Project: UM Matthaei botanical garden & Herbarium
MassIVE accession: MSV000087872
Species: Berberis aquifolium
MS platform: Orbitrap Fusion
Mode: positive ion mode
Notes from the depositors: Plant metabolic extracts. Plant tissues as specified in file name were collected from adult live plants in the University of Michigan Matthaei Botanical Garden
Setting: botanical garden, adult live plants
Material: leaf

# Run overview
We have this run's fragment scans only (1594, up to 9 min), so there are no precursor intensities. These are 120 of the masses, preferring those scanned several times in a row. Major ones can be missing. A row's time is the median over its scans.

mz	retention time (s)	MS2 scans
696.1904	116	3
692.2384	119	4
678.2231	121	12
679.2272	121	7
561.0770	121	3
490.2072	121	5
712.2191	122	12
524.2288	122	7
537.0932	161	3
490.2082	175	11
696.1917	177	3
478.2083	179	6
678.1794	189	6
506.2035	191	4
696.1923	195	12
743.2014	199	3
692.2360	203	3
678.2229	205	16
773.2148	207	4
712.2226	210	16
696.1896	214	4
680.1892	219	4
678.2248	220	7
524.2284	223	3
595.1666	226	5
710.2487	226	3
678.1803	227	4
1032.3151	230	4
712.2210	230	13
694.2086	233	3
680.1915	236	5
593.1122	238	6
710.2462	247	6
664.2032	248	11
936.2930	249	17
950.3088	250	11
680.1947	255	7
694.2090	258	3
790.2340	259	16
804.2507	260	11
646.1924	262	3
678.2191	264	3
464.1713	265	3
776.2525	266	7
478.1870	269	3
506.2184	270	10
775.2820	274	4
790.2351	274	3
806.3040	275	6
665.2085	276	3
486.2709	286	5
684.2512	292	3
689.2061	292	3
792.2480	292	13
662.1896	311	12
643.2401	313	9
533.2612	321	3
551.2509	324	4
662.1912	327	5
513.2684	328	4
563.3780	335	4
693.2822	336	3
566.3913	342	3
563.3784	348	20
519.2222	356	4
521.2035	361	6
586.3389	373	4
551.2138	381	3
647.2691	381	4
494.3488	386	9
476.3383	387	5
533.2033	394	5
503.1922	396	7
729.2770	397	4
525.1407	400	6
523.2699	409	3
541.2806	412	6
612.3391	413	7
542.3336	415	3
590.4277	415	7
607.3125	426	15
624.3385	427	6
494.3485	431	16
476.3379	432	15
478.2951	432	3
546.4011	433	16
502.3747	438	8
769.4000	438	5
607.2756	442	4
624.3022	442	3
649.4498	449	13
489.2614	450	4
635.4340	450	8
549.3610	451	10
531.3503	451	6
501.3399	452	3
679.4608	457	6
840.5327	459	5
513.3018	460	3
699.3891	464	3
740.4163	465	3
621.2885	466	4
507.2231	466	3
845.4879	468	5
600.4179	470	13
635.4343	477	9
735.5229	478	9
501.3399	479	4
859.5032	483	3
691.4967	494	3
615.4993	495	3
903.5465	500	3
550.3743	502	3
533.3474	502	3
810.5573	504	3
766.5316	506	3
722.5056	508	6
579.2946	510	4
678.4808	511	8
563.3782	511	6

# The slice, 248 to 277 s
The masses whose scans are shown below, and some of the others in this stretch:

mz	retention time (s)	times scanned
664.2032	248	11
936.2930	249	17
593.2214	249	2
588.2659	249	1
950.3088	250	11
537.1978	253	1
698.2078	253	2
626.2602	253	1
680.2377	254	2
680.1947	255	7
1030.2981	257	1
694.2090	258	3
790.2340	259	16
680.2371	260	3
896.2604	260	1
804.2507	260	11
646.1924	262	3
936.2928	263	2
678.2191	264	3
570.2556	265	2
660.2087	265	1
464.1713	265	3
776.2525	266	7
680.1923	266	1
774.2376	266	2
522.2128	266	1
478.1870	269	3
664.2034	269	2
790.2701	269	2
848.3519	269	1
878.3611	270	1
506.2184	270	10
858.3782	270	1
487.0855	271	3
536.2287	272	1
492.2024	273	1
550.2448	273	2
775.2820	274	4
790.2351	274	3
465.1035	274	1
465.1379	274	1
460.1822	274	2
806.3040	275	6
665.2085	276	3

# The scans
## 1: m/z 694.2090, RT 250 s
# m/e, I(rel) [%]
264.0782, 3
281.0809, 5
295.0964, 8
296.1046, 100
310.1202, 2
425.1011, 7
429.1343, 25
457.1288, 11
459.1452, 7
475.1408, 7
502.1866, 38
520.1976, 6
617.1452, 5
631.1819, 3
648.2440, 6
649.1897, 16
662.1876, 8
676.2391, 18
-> Mass differences fit CH3NO to 649.1897. Candidate ion formulas, none certain: C42H32NO9+ 0.10.

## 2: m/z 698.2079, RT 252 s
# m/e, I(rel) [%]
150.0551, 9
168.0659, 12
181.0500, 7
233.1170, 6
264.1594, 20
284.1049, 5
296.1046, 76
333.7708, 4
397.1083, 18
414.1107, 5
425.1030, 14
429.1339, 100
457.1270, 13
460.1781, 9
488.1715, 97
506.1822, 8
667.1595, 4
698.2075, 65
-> Small ions: 168.0659 C8H10NO3+. Candidate ion formulas, none certain: C34H36NO15+ 0.65.

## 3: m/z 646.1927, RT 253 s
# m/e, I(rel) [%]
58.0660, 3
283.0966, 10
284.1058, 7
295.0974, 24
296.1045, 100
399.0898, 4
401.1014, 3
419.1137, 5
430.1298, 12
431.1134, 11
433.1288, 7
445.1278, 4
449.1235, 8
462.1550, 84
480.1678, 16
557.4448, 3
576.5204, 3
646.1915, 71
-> Candidate ion formulas, none certain: C34H32NO12+ 0.32.

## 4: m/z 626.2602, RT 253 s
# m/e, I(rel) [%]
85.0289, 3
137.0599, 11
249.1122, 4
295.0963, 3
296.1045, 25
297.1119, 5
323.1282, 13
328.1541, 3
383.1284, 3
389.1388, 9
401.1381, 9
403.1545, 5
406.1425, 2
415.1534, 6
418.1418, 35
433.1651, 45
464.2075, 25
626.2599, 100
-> Mass differences fit C6H10O5 to 464.2075. Candidate ion formulas, none certain: C33H40NO11+ 0.52. Assuming C33H40NO11+: assigned ions: 464.2075 C27H30NO6+, 433.1651 C26H25O6+.

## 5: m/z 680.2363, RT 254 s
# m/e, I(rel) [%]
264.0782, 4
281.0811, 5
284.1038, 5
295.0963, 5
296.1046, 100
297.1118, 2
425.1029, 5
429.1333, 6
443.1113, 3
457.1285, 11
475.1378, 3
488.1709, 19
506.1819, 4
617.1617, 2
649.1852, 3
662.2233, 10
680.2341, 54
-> Candidate ion formulas, none certain: C35H38NO13+ 0.31.

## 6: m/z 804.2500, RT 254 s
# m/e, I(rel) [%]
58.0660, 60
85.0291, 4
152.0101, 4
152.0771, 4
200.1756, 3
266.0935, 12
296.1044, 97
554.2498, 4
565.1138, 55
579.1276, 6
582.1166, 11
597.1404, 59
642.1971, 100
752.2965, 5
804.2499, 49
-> Mass differences fit C6H10O5 to 642.1971. Ion formula probably C32H47NNaO21+. Another ion of the same compound would help confirm this. Estimated probability 0.51.

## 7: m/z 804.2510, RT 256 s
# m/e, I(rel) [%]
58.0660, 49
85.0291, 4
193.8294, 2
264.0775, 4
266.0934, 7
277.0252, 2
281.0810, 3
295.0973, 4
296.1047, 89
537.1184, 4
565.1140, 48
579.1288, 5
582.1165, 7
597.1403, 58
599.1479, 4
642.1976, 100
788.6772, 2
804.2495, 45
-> Mass differences fit C6H10O5 to 642.1976. Ion formula probably C34H46NO21+. A better scan would help confirm this. Estimated probability 0.88.

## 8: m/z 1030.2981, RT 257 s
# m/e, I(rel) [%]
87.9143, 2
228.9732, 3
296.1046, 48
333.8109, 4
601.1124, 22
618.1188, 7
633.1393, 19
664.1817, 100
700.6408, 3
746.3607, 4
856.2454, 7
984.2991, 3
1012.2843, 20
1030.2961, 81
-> Ion formula probably C51H52NO22+. Another ion of the same compound would help confirm this. Estimated probability 0.73.

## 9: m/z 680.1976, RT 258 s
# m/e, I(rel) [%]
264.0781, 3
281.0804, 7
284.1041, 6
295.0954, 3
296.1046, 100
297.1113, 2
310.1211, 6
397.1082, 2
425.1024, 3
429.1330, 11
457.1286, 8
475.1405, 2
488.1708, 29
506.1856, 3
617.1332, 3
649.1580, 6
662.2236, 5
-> Candidate ion formulas, none certain: C34H34NO14+ 0.46.

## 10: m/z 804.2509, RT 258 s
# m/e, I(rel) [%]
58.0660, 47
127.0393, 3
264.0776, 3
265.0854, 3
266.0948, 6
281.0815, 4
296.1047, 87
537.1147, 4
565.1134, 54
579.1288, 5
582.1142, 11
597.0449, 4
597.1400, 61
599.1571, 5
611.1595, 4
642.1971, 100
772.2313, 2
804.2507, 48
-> Mass differences fit C6H10O5 to 642.1971. Ion formula probably C34H46NO21+. A better scan would help confirm this. Estimated probability 0.87.

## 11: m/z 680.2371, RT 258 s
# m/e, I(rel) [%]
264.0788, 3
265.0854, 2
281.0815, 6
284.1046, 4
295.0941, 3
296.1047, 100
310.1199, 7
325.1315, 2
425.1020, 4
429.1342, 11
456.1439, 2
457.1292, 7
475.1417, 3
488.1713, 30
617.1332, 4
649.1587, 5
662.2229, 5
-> Ion formula probably C28H42NO18+. A better scan would help confirm this. Estimated probability 0.79.

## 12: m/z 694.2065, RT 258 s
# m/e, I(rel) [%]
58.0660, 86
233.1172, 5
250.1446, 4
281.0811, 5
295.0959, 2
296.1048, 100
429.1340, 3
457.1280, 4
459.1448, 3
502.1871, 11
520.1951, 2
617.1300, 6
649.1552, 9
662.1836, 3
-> Small ions: 58.0660 C3H8N+. Candidate ion formulas, none certain: C42H32NO9+ 0.32.

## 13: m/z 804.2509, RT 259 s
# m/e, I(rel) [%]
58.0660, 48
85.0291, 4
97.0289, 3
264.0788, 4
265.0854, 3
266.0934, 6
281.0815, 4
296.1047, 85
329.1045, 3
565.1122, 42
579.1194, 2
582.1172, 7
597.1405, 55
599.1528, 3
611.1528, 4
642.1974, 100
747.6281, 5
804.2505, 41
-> Mass differences fit C6H10O5 to 642.1974. Ion formula probably C34H46NO21+. A better scan would help confirm this. Estimated probability 0.71.

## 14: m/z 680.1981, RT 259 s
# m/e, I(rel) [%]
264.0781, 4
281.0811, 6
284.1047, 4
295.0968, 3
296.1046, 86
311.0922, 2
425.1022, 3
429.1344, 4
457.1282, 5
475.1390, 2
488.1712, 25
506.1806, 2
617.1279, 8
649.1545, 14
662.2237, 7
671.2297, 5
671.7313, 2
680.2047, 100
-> Mass differences fit CH5N to 649.1545. Candidate ion formulas, none certain: C34H34NO14+ 0.47.

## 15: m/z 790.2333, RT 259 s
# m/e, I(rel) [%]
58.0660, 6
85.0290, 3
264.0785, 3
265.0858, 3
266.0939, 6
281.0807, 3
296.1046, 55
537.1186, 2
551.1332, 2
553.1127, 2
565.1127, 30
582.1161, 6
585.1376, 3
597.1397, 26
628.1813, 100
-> Mass differences fit C6H10O5 to 628.1813. Small ions: 58.0660 C3H8N+.

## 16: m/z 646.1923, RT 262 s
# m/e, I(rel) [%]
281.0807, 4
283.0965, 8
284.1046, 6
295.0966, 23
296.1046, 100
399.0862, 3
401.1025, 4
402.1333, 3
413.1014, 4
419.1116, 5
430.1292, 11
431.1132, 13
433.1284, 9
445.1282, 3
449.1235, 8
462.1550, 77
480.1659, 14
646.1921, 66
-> Candidate ion formulas, none certain: C34H32NO12+ 0.45.

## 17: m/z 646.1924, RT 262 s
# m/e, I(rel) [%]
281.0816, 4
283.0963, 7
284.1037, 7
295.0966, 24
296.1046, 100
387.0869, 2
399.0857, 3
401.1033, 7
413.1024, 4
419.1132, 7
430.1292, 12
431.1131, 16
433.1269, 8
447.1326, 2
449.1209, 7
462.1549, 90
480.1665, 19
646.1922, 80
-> Candidate ion formulas, none certain: C34H32NO12+ 0.39.

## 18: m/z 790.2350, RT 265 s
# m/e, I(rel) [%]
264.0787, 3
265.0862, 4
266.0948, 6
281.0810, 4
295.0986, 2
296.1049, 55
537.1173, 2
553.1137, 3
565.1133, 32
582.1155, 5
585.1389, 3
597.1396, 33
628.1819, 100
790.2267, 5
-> Mass differences fit C6H10O5 to 628.1819. Ion formula probably C33H44NO21+. Another ion of the same compound would help confirm this. Estimated probability 0.65.

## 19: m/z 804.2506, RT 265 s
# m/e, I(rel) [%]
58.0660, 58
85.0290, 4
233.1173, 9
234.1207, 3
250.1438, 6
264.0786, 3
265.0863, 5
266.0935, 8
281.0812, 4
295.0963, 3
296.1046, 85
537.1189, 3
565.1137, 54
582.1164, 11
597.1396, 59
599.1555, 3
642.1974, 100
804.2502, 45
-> Mass differences fit C6H10O5 to 642.1974. Small ions: 58.0660 C3H8N+.

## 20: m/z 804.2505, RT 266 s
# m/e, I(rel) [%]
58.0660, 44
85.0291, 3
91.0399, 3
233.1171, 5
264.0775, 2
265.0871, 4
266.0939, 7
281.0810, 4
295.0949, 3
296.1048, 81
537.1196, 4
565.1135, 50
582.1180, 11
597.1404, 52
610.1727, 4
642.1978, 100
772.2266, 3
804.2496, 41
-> Mass differences fit C6H10O5 to 642.1978. Small ions: 58.0660 C3H8N+.

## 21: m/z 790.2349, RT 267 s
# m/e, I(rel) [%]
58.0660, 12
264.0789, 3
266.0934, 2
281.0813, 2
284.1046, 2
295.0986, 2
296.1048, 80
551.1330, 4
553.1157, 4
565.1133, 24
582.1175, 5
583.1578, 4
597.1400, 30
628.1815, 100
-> Mass differences fit C6H10O5 to 628.1815. Small ions: 58.0660 C3H8N+.

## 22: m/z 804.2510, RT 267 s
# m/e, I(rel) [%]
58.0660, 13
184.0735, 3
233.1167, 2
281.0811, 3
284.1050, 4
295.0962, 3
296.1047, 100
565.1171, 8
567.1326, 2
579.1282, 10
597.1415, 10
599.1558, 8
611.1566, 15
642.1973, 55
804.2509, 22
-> Mass differences fit C6H10O5 to 642.1973. Small ions: 58.0660 C3H8N+.

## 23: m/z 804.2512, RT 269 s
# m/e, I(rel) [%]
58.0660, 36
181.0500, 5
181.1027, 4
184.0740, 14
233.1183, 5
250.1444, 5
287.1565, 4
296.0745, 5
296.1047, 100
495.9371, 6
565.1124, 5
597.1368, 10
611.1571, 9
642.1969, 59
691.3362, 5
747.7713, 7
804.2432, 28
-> Mass differences fit C6H10O5 to 642.1969. Small ions: 58.0660 C3H8N+.

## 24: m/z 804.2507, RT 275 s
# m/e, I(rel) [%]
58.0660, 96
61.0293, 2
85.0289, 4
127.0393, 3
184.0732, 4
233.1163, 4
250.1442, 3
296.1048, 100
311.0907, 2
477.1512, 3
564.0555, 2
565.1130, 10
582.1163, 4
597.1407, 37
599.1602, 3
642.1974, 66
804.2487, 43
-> Mass differences fit C6H10O5 to 642.1974. Small ions: 58.0660 C3H8N+.

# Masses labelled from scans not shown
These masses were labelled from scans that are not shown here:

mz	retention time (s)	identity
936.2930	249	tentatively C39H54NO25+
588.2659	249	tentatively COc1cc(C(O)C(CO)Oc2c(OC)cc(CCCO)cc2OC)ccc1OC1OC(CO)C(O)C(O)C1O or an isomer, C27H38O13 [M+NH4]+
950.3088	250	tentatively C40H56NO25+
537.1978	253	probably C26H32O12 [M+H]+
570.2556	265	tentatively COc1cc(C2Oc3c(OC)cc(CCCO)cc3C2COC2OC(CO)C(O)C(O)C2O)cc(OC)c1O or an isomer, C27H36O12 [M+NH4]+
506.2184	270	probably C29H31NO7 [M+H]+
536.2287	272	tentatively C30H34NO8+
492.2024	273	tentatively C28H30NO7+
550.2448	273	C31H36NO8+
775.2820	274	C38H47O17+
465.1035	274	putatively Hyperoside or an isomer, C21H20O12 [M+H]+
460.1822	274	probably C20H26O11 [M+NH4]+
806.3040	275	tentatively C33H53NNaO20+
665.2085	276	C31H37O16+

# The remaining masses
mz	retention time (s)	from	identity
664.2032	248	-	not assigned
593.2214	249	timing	probably [M+Na]+ of the molecule that gives 588.2659 (C27H38O13)
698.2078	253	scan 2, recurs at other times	not assigned (perhaps background, or a peak's tail)
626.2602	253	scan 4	not assigned
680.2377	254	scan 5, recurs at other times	not assigned (perhaps background, or a peak's tail)
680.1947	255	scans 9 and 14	not assigned
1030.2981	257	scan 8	tentatively C51H52NO22+
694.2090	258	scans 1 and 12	not assigned
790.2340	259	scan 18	tentatively C33H44NO21+
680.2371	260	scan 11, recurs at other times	tentatively C28H42NO18+ (perhaps background, or a peak's tail)
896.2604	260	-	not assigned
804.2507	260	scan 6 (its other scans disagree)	tentatively C32H47NNaO21+
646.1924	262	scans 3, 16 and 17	not assigned
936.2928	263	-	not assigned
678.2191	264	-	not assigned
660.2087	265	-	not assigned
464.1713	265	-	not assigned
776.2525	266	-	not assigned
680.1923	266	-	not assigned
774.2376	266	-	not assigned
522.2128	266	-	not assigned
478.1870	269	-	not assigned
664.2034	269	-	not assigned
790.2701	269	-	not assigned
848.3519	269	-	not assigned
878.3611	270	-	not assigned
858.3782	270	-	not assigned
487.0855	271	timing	probably [M+Na]+ of the molecule that gives 465.1035 (putatively Hyperoside or an isomer)
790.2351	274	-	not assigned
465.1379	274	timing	probably [M+Na]+ of the molecule that gives 460.1822 (C20H26O11)

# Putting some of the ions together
- At 249 s, 2 masses probably come from one molecule, tentatively COc1cc(C(O)C(CO)Oc2c(OC)cc(CCCO)cc2OC)ccc1OC1OC(CO)C(O)C(O)C1O or an isomer (C27H38O13): 588.2659 [M+NH4]+ and 593.2214 [M+Na]+.
- At 274 s, 2 masses probably come from one molecule, putatively Hyperoside or an isomer (C21H20O12): 465.1035 [M+H]+ and 487.0855 [M+Na]+.
- At 274 s, 2 masses probably come from one molecule, C20H26O11: 460.1822 [M+NH4]+ and 465.1379 [M+Na]+.